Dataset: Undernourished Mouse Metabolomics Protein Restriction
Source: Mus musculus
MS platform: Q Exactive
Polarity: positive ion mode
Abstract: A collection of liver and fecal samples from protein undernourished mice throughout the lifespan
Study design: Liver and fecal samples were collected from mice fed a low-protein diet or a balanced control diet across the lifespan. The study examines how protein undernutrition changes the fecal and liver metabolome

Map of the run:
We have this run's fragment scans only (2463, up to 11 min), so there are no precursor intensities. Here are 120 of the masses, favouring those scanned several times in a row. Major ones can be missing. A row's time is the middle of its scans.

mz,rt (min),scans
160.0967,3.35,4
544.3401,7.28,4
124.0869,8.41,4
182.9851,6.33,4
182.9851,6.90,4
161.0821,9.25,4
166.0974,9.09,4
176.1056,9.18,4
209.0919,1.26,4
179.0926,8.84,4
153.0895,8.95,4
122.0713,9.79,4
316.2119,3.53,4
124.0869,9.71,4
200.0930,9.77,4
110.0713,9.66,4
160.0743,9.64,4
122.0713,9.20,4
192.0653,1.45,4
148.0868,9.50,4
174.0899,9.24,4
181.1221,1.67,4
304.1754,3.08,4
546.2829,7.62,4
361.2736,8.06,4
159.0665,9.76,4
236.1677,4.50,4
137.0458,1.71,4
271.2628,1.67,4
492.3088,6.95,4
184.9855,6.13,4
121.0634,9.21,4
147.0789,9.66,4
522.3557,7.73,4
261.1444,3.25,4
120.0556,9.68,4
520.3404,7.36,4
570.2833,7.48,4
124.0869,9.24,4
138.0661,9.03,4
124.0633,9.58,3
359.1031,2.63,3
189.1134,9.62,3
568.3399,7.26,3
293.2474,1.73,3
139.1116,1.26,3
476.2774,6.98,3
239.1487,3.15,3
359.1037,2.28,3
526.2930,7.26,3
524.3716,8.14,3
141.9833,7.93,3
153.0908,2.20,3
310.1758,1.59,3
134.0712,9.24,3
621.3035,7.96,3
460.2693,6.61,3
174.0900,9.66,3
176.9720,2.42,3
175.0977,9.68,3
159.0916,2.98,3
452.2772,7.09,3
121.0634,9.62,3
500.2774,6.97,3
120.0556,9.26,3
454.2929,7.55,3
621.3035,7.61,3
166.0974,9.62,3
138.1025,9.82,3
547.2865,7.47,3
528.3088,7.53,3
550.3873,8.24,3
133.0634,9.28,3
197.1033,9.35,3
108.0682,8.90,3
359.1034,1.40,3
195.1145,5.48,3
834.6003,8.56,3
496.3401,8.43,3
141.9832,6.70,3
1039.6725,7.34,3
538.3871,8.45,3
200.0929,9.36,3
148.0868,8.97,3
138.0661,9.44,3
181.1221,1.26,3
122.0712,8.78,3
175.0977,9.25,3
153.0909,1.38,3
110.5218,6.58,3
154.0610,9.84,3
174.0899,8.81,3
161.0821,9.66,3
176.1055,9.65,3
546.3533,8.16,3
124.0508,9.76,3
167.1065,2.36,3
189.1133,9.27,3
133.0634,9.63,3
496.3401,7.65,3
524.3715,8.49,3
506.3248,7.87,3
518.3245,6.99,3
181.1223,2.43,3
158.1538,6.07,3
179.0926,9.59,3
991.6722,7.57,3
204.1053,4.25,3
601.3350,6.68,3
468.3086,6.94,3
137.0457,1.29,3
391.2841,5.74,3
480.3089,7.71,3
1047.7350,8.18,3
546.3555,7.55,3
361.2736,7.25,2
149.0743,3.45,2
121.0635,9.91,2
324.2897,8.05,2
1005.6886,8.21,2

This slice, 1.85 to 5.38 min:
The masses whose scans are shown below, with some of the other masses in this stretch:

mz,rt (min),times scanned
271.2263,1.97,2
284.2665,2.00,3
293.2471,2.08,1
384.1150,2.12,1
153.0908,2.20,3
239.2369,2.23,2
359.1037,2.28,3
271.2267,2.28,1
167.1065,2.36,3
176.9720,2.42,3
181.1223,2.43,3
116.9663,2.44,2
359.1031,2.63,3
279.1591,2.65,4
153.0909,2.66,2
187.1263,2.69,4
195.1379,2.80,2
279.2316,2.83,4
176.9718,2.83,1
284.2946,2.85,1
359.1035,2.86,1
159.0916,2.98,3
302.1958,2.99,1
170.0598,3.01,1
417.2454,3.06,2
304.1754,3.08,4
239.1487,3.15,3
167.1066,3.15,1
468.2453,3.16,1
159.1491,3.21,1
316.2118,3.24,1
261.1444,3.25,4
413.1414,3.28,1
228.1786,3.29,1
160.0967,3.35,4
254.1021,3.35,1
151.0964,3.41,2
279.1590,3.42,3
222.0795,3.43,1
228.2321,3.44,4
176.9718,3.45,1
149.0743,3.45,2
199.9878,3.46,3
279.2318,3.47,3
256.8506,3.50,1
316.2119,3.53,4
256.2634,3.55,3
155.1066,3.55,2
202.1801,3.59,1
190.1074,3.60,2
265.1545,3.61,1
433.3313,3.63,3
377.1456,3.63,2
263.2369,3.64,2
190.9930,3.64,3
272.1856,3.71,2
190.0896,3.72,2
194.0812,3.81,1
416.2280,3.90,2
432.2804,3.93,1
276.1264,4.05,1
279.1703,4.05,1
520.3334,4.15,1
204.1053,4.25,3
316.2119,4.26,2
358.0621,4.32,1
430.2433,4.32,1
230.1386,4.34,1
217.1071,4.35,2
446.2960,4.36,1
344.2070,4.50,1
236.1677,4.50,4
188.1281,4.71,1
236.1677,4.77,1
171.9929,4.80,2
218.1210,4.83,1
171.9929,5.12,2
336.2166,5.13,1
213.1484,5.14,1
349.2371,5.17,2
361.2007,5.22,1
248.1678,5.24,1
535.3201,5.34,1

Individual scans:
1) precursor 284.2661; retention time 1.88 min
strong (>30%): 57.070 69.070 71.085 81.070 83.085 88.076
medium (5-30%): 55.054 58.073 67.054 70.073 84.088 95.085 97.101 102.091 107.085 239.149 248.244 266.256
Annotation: The ion is C18H35O2+. What was isolated is the M+1 isotope of that ion. Confidence 0.91.

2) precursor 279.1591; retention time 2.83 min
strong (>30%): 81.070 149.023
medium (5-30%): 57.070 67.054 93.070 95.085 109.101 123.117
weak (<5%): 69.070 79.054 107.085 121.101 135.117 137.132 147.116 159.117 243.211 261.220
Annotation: Tentatively Dibutyl phthalate, CCCCOC(=O)c1ccccc1C(=O)OCCCC or a related isomer (C16H22O4, [M+H]+). Confidence 0.66. Class: Benzene and substituted derivatives.
Annotated peaks: 149.023: C8H5O3+ (C8H18O lost); 137.132: C10H17+ (C6H6O4 lost); 123.117: C9H15+ (C7H8O4 lost); 121.101: C9H13+ (C7H10O4 lost); 109.101: C8H13+ (C8H10O4 lost); 107.085: C8H11+ (C8H12O4 lost); 95.085: C7H11+ (C9H12O4 lost); 93.070: C7H9+ (C9H14O4 lost); 81.070: C6H9+ (C10H14O4 lost); 79.054: C6H7+; 69.070: C5H9+; 67.054: C5H7+; 57.070: C4H9+

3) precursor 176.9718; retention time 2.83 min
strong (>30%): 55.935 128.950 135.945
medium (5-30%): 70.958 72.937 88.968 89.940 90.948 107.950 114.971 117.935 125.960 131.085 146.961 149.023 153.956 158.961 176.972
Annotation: Reads as inorganic or metal-containing ion. Confidence 0.80.

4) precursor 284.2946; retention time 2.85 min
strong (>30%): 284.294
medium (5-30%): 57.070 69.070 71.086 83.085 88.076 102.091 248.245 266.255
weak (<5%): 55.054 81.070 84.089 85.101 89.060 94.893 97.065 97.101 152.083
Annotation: C18H38NO+; most likely C18H37NO as [M+H]+. No structure assigned. Confidence 0.88.
Annotated peaks: 284.294: C18H38NO+ (precursor); 102.091: C5H12NO+ (C13H26 lost); 97.101: C7H13+ (C11H25NO lost); 97.065: C6H9O+; 88.076: C4H10NO+ (C14H28 lost); 85.101: C6H13+ (C12H25NO lost); 83.085: C6H11+; 81.070: C6H9+; 71.086: C5H11+; 69.070: C5H9+; 57.070: C4H9+; 55.054: C4H7+

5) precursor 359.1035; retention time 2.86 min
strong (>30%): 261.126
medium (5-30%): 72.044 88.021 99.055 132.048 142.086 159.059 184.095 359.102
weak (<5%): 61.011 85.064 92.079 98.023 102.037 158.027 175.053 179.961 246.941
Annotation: [M+H]+ of C11H23N2O7PS, probably Phosphopantetheine, CC(C)(COP(=O)(O)O)C(O)C(=O)NCCC(=O)NCCS. Confidence 0.80. Class: Organic phosphoric acids and derivatives.
Annotated peaks: 359.102: C11H24N2O7PS+ (precursor); 261.126: C11H21N2O3S+ from *CC(C)(C)C(O)C(=O)NCCC(=O)NCCS; 159.059: C6H11N2OS+; 158.027: C6H8NO2S+; 142.086: C7H12NO2+; 132.048: C5H10NOS+ from *CCC(=O)NCCS; 102.037: C4H8NS+; 99.055: C4H7N2O+; 88.021: C3H6NS+; 72.044: C3H6NO+
Structure candidates for C11H23N2O7PS [M+H]+, most likely first: Phosphopantetheine, CC(C)(COP(=O)(O)O)C(O)C(=O)NCCC(=O)NCCS: 80%; something else: 20%

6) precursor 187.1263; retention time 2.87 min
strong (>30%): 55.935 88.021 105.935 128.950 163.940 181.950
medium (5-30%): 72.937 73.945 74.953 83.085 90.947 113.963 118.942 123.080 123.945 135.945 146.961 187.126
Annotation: Reads as inorganic or metal-containing ion. A better scan would help confirm this. Confidence 0.78.

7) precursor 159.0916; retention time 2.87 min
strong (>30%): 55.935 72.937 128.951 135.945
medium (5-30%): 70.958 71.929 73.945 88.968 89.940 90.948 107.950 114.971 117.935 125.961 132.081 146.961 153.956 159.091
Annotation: Reads as inorganic or metal-containing ion. Confidence 0.80.

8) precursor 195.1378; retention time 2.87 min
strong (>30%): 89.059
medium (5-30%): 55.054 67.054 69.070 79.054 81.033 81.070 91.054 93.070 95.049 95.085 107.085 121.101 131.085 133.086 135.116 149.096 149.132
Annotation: C12H19O2+; most likely C12H18O2 as [M+H]+. No structure assigned. Confidence 0.70.
Annotated peaks: 149.132: C11H17+ (CH2O2 lost); 149.096: C10H13O+ (C2H6O lost); 135.116: C10H15+ (C2H4O2 lost); 131.085: C10H11+; 121.101: C9H13+ (C3H6O2 lost); 107.085: C8H11+ (C4H8O2 lost); 95.085: C7H11+ (C5H8O2 lost); 95.049: C6H7O+ (C6H12O lost); 93.070: C7H9+ (C5H10O2 lost); 91.054: C7H7+ (C5H12O2 lost); 81.070: C6H9+ (C6H10O2 lost); 81.033: C5H5O+ (C7H14O lost); 79.054: C6H7+ (C6H12O2 lost); 69.070: C5H9+ (C7H10O2 lost); 67.054: C5H7+ (C7H12O2 lost); 55.054: C4H7+ (C8H12O2 lost)

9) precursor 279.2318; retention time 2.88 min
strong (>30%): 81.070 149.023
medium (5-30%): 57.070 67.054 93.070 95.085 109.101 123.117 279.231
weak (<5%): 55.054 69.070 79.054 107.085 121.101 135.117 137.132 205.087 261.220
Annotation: The ion is C18H31O2+.

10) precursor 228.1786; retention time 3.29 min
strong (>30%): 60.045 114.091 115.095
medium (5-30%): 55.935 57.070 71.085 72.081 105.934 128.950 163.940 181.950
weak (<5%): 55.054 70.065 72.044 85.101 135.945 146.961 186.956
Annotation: The ion is C12H23N2O2+. What was isolated is the M+1 isotope of that ion. Confidence 0.97.

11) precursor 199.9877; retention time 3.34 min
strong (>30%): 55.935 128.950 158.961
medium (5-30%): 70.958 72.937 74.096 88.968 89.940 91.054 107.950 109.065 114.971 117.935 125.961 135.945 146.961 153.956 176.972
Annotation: Reads as inorganic or metal-containing ion. Confidence 0.80.

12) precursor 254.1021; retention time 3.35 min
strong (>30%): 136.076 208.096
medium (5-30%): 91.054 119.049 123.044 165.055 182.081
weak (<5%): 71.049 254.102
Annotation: Tentatively N-Lactoyl-tyrosine (N-Lac-Tyr), CC(O)C(=O)NC(Cc1ccc(O)cc1)C(=O)O (C12H15NO5, [M+H]+). Confidence 0.65. Class: Carboxylic acids and derivatives.
Annotated peaks: 254.102: C12H16NO5+ (precursor); 208.096: C11H14NO3+ (CH2O2 lost); 182.081: C9H12NO3+ (C3H4O2 lost); 165.055: C9H9O3+ (C3H7NO2 lost); 136.076: C8H10NO+ (C4H6O4 lost); 123.044: C7H7O2+ (C5H9NO3 lost); 119.049: C8H7O+ (C4H9NO4 lost); 91.054: C7H7+ (C5H9NO5 lost)
Structure candidates for C12H15NO5 [M+H]+, most likely first: N-Lactoyl-tyrosine (N-Lac-Tyr), CC(O)C(=O)NC(Cc1ccc(O)cc1)C(=O)O: 65%; something else: 35%

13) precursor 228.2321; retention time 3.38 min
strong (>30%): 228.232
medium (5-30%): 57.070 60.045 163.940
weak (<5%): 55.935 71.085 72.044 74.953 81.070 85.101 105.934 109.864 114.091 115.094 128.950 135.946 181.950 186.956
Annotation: Tentatively N-dodecylacetamide, CCCCCCCCCCCCNC(C)=O or a related isomer (C14H29NO, [M+H]+). Confidence 0.51.
Annotated peaks: 228.232: C14H30NO+ (precursor); 114.091: C6H12NO+ (C8H18 lost); 85.101: C6H13+ (C8H17NO lost); 81.070: C6H9+; 72.044: C3H6NO+ (C11H24 lost); 71.085: C5H11+ (C9H19NO lost); 60.045: C2H6NO+ (C12H24 lost); 57.070: C4H9+ (C10H21NO lost)

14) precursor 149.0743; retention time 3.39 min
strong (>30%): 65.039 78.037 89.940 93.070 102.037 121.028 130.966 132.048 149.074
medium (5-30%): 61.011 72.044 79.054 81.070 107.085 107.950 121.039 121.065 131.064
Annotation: [M+H]+ of C5H12N2OS, probably 3-amino-N-(2-sulfanylethyl)propanamide, NCCC(=O)NCCS.

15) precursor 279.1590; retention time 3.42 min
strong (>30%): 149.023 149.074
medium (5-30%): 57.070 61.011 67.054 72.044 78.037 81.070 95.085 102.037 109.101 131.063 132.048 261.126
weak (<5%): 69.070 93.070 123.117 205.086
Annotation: C16H23O4+; most likely C16H22O4 as [M+H]+. No structure assigned. Some main peaks are unassigned, so the spectrum may be mixed.

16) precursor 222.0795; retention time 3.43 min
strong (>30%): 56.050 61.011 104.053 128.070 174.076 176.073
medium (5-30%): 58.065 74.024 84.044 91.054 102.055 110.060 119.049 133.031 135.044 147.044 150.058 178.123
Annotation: [M+H]+ of C8H15NO4S, probably N-lactoyl-Methionine, CSCCC(NC(=O)C(C)O)C(=O)O. Confidence 0.75. Class: Carboxylic acids and derivatives.
Annotated peaks: 176.073: C7H14NO2S+ (CH2O2 lost); 174.076: C7H12NO4+ (CH4S lost); 150.058: C5H12NO2S+ from *NC(CCSC)C(=O)O; 135.044: C8H7O2+; 133.031: C5H9O2S+ from *C(CCSC)C(=O)O; 128.070: C6H10NO2+ (C2H6O2S lost); 119.049: C8H7O+; 110.060: C6H8NO+; 104.053: C4H10NS+ (C4H6O4 lost); 102.055: C4H8NO2+ (C4H8O2S lost); 91.054: C7H7+; 84.044: C4H6NO+ (C4H10O3S lost); 74.024: C2H4NO2+ (C6H12O2S lost); 61.011: C2H5S+ (C6H11NO4 lost); 58.065: C3H8N+ (C5H8O4S lost); 56.050: C3H6N+ (C5H10O4S lost)
Structure candidates for C8H15NO4S [M+H]+, most likely first: N-lactoyl-Methionine, CSCCC(NC(=O)C(C)O)C(=O)O: 75%; something else: 25%

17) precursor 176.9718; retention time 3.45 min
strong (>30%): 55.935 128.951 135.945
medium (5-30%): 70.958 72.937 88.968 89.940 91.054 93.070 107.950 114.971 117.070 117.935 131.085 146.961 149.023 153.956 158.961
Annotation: Reads as inorganic or metal-containing ion. Confidence 0.80.

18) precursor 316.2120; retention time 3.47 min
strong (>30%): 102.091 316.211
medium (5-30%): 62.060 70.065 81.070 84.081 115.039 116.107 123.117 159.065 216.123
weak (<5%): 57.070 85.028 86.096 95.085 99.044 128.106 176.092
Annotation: Tentatively COC(=O)CCC(=O)OCCN1C(C)(C)CC(O)CC1(C)C or a related isomer (C16H29NO5, [M+H]+). Confidence 0.52.
Annotated peaks: 316.211: C16H30NO5+ (precursor); 216.123: C10H18NO4+ (C6H12O lost); 176.092: C7H14NO4+ (C9H16O lost); 159.065: C7H11O4+ (C9H19NO lost); 128.106: C7H14NO+ (C9H16O4 lost); 123.117: C9H15+ (C7H15NO5 lost); 116.107: C6H14NO+; 115.039: C5H7O3+; 102.091: C5H12NO+; 99.044: C5H7O2+; 86.096: C5H12N+; 85.028: C4H5O2+; 84.081: C5H10N+; 81.070: C6H9+; 70.065: C4H8N+; 62.060: C2H8NO+; 57.070: C4H9+
Structure candidates for C16H29NO5 [M+H]+, most likely first: COC(=O)CCC(=O)OCCN1C(C)(C)CC(O)CC1(C)C: 32%; C=C(CC(=O)OC)OOCCN1C(C)(C)CC(O)CC1(C)C: 6%; COC(=O)CCC(=O)OCCN1C(C)(C)CCC(O)C1(C)C: 5%; COC(=O)CCC(=O)OC1CC(C)(C)N(CCO)C(C)(C)C1 (in silico): 3%; something else: 54%

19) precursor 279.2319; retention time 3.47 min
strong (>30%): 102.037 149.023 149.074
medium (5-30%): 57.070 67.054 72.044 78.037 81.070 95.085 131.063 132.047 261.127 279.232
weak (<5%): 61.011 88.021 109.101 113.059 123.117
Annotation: The ion is C18H31O2+. A better scan would help confirm this. Some main peaks are unassigned, so the spectrum may be mixed.

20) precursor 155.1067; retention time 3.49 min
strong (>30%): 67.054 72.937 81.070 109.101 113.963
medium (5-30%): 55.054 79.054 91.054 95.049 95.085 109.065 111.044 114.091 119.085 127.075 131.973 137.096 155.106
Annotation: C9H15O2+; most likely C9H14O2 as [M+H]+. No structure assigned. Confidence 0.89.
Annotated peaks: 155.106: C9H15O2+ (precursor); 137.096: C9H13O+ (H2O lost); 127.075: C7H11O2+ (C2H4 lost); 119.085: C9H11+ (2 H2O lost); 111.044: C6H7O2+ (C3H8 lost); 109.101: C8H13+ (CH2O2 lost); 109.065: C7H9O+ (C2H6O lost); 95.085: C7H11+ (C2H4O2 lost); 95.049: C6H7O+ (C3H8O lost); 91.054: C7H7+; 81.070: C6H9+ (C3H6O2 lost); 79.054: C6H7+ (C3H8O2 lost); 67.054: C5H7+ (C4H8O2 lost); 55.054: C4H7+ (C5H8O2 lost)

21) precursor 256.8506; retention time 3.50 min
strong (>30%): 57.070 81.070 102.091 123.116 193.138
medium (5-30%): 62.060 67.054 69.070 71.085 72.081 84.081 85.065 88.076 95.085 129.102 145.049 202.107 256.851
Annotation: No formula scored well. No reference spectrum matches.

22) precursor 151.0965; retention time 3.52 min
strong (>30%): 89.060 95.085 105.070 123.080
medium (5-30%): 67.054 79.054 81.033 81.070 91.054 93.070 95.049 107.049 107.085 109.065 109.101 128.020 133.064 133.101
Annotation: The ion is C6H15O4+. Some main peaks are unassigned, so the spectrum may be mixed.

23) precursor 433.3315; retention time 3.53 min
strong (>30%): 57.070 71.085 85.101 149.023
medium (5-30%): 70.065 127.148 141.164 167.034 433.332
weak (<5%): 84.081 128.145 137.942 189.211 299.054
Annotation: C27H45O4+; most likely C27H44O4 as [M+H]+. No structure assigned. Confidence 0.90. Class: Benzene and substituted derivatives.
Annotated peaks: 433.332: C27H45O4+ (precursor); 167.034: C8H7O4+; 149.023: C8H5O3+; 141.164: C10H21+; 127.148: C9H19+; 85.101: C6H13+; 71.085: C5H11+; 57.070: C4H9+
Structure candidates for C27H44O4 [M+H]+, most likely first: CC(C)CCCCCCCOC(=O)c1ccccc1C(=O)OCCCCCCC(C)C: 14%; 2-O-decyl 1-O-nonyl benzene-1,2-dicarboxylate, CCCCCCCCCCOC(=O)c1ccccc1C(=O)OCCCCCCCCC: 9%; something else: 77%

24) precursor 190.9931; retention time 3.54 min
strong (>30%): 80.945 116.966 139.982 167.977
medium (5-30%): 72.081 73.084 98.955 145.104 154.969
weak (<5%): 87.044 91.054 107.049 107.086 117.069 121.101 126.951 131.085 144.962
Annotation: Reads as inorganic or metal-containing ion. Confidence 0.80.

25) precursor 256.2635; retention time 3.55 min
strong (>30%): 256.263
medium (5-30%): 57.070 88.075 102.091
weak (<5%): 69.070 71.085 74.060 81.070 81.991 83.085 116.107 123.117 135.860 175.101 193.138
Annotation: [M+H]+ of C16H33NO; probably Palmitamide, CCCCCCCCCCCCCCCC(N)=O or a near isomer. Confidence 0.85. Class: Fatty Acyls.
Annotated peaks: 256.263: C16H34NO+ (precursor); 123.117: C9H15+; 116.107: C6H14NO+ (C10H20 lost); 102.091: C5H12NO+ (C11H22 lost); 88.075: C4H10NO+ (C12H24 lost); 83.085: C6H11+ (C10H23NO lost); 81.070: C6H9+; 74.060: C3H8NO+ (C13H26 lost); 71.085: C5H11+ (C11H23NO lost); 69.070: C5H9+ (C11H25NO lost); 57.070: C4H9+ (C12H25NO lost)

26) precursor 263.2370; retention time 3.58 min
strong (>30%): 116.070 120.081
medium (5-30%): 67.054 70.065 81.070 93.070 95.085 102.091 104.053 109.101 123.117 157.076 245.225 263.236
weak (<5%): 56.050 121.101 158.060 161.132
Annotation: Small ions: 123.117 C9H15+, 109.101 C8H13+, 95.085 C7H11+, 93.070 C7H9+, 81.070 C6H9+, 67.054 C5H7+. No formula scored well. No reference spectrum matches.

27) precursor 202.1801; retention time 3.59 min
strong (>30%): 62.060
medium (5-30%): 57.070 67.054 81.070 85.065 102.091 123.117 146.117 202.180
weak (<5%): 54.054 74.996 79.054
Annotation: [M+H]+ of C11H23NO2, probably 4-Hydroxy-1-(2-hydroxyethyl)-2,2,6,6-tetramethylpiperidine, CC1(C)CC(O)CC(C)(C)N1CCO. Confidence 0.85.
Annotated peaks: 202.180: C11H24NO2+ (precursor); 146.117: C7H16NO2+ (C4H8 lost); 123.117: C9H15+; 102.091: C5H12NO+ (C6H12O lost); 85.065: C5H9O+ (C6H15NO lost); 81.070: C6H9+; 67.054: C5H7+; 62.060: C2H8NO+ (C9H16O lost); 57.070: C4H9+ (C7H15NO2 lost)
Structure candidates for C11H23NO2 [M+H]+, most likely first: 4-Hydroxy-1-(2-hydroxyethyl)-2,2,6,6-tetramethylpiperidine, CC1(C)CC(O)CC(C)(C)N1CCO: 85%; something else: 15%

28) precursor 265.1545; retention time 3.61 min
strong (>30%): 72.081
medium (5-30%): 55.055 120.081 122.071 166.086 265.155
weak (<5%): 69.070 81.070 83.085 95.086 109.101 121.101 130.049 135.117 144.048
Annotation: [M+H]+ of C14H20N2O3; probably Valylphenylalanine, CC(C)C(N)C(=O)NC(Cc1ccccc1)C(=O)O or a near isomer. Confidence 0.75. Class: Carboxylic acids and derivatives.
Annotated peaks: 265.155: C14H21N2O3+ (precursor); 166.086: C9H12NO2+ (C5H9NO lost); 120.081: C8H10N+ (C6H11NO3 lost); 72.081: C4H10N+ (C10H11NO3 lost); 55.055: C4H7+

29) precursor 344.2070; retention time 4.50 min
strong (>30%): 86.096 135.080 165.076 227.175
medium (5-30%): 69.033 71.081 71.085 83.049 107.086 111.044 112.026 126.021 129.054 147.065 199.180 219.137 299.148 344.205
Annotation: Ion formula probably C17H30NO6+. This ion alone may not settle the call. Confidence 0.80.
Annotated peaks: 344.205: C17H30NO6+ (precursor); 299.148: C15H23O6+ (C2H7N lost); 219.137: C14H19O2+; 165.076: C6H13O5+ (C11H17NO lost); 147.065: C6H11O4+ (C11H19NO2 lost); 135.080: C9H11O+; 129.054: C6H9O3+; 111.044: C6H7O2+; 107.086: C8H11+; 86.096: C5H12N+; 83.049: C5H7O+; 71.085: C5H11+; 69.033: C4H5O+

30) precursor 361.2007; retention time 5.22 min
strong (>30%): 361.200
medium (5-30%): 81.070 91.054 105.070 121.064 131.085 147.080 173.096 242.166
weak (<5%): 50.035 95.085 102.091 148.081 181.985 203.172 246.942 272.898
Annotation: C21H29O5+; most likely C21H28O5 as [M+H]+. No structure assigned. Confidence 0.83. Class: Steroids and steroid derivatives.
Annotated peaks: 361.200: C21H29O5+ (precursor); 242.166: C17H22O+•; 173.096: C12H13O+ (C9H16O4 lost); 147.080: C10H11O+; 131.085: C10H11+; 121.064: C8H9O+; 105.070: C8H9+; 95.085: C7H11+; 91.054: C7H7+; 81.070: C6H9+
Structure candidates for C21H28O5 [M+H]+, most likely first: Aldosterone, CC12CCC(=O)C=C1CCC1C2C(O)CC2(C=O)C(C(=O)CO)CCC12: 6%; CC12C=CC(=O)C=C1CCC1C2C(O)CC2(C)C1CCC(=O)C2(O)CO: 5%; CC1CC2C3CCC4=CC(=O)C=CC4(C)C3C(O)CC2(C)C1(O)C(=O)O: 4%; prednisolone, CC12C=CC(=O)C=C1CCC1C2C(O)CC2(C)C1CCC2(O)C(=O)CO: 4%; COC1CC2(C)C(C(=O)CO)OCC2C2CCC3=CC(=O)C=CC3(C)C12: 4%; something else: 77%

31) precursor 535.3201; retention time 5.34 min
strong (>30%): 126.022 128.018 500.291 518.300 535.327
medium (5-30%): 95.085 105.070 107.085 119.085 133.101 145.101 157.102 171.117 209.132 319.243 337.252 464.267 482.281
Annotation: Small ions: 171.117 C13H15+, 145.101 C11H13+, 133.101 C10H13+, 119.085 C9H11+, 107.085 C8H11+, 105.070 C8H9+, 95.085 C7H11+. No formula scored well. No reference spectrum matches.

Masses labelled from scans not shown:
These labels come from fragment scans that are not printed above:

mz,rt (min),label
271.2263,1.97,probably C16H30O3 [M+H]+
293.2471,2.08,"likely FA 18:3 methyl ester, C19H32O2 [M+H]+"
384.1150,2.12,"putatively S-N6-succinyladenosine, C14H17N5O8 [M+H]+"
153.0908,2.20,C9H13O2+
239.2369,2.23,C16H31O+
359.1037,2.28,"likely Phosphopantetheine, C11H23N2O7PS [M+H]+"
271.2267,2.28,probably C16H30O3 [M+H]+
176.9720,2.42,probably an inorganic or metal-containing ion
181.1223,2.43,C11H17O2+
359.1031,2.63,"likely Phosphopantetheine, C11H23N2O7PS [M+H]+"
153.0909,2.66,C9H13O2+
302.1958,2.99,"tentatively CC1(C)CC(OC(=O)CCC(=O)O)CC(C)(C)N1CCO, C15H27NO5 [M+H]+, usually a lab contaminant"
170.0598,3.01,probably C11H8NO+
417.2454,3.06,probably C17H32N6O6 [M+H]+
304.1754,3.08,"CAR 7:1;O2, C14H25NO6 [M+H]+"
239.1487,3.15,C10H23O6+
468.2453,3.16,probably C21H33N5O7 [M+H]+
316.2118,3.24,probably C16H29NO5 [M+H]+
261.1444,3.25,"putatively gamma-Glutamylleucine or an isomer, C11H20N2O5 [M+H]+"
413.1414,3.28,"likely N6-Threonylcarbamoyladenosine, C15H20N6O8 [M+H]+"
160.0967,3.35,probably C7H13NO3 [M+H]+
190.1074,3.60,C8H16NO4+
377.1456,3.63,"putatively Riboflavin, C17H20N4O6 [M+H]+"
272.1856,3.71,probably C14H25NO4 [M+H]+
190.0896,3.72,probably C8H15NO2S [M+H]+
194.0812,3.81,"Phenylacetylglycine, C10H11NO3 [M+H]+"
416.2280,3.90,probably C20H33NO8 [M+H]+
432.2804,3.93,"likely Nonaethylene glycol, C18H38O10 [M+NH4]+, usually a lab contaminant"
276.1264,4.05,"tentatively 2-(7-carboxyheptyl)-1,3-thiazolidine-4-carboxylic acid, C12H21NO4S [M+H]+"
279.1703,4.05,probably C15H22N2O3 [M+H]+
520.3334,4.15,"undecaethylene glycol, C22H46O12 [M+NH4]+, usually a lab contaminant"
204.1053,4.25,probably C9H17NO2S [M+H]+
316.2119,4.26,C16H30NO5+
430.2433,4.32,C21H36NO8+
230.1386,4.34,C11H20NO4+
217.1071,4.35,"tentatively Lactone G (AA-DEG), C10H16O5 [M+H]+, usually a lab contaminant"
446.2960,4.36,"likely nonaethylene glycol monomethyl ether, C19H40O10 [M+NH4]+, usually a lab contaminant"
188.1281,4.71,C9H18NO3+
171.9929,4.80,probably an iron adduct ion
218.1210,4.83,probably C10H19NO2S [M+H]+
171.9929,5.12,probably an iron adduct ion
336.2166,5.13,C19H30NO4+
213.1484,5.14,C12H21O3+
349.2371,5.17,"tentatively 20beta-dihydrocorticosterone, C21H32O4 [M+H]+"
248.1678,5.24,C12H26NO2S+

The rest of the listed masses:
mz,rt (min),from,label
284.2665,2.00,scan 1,perhaps an isotope peak of C18H35O2+
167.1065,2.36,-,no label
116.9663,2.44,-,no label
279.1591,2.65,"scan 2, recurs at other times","tentatively Dibutyl phthalate or an isomer, C16H22O4 [M+H]+, usually a lab contaminant (perhaps background, or a peak's tail)"
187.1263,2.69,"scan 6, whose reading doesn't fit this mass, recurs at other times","no label (perhaps background, or a peak's tail)"
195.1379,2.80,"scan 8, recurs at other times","probably C12H18O2 [M+H]+ (perhaps background, or a peak's tail)"
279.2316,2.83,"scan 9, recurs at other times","probably C18H31O2+ (perhaps background, or a peak's tail)"
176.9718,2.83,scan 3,probably an inorganic or metal-containing ion
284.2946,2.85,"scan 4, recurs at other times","probably C18H37NO [M+H]+ (perhaps background, or a peak's tail)"
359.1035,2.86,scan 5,"likely Phosphopantetheine, C11H23N2O7PS [M+H]+"
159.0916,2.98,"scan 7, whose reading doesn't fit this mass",no label
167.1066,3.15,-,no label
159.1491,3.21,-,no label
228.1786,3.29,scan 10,perhaps an isotope peak of C12H23N2O2+
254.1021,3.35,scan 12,"tentatively N-Lactoyl-tyrosine (N-Lac-Tyr), C12H15NO5 [M+H]+"
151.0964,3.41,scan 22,probably C6H15O4+ (the spectrum may be mixed)
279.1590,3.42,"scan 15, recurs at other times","probably C16H22O4 [M+H]+ (the spectrum may be mixed) (perhaps background, or a peak's tail)"
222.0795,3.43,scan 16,"likely N-lactoyl-Methionine, C8H15NO4S [M+H]+"
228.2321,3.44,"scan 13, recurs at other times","tentatively N-dodecylacetamide or an isomer, C14H29NO [M+H]+, usually a lab contaminant (perhaps background, or a peak's tail)"
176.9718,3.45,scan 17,probably an inorganic or metal-containing ion
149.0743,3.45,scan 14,"likely 3-amino-N-(2-sulfanylethyl)propanamide, C5H12N2OS [M+H]+"
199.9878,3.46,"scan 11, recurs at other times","probably an inorganic or metal-containing ion (perhaps background, or a peak's tail)"
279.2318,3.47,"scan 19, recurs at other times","probably C18H31O2+ (the spectrum may be mixed) (perhaps background, or a peak's tail)"
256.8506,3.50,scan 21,no label
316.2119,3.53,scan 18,"tentatively COC(=O)CCC(=O)OCCN1C(C)(C)CC(O)CC1(C)C or an isomer, C16H29NO5 [M+H]+, usually a lab contaminant"
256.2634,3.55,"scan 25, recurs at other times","likely Palmitamide or an isomer, C16H33NO [M+H]+, usually a lab contaminant (perhaps background, or a peak's tail)"
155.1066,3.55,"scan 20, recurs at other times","probably C9H14O2 [M+H]+ (perhaps background, or a peak's tail)"
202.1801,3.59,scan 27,"likely 4-Hydroxy-1-(2-hydroxyethyl)-2,2,6,6-tetramethylpiperidine, C11H23NO2 [M+H]+, usually a lab contaminant"
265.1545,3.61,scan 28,"likely Valylphenylalanine or an isomer, C14H20N2O3 [M+H]+"
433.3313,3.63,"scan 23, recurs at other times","probably C27H44O4 [M+H]+ (perhaps background, or a peak's tail)"
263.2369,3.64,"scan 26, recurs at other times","no label (perhaps background, or a peak's tail)"
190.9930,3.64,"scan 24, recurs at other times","probably an inorganic or metal-containing ion (perhaps background, or a peak's tail)"
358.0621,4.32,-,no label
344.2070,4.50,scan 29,tentatively C17H30NO6+
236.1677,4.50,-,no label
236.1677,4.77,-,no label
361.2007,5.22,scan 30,probably C21H28O5 [M+H]+
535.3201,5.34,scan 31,no label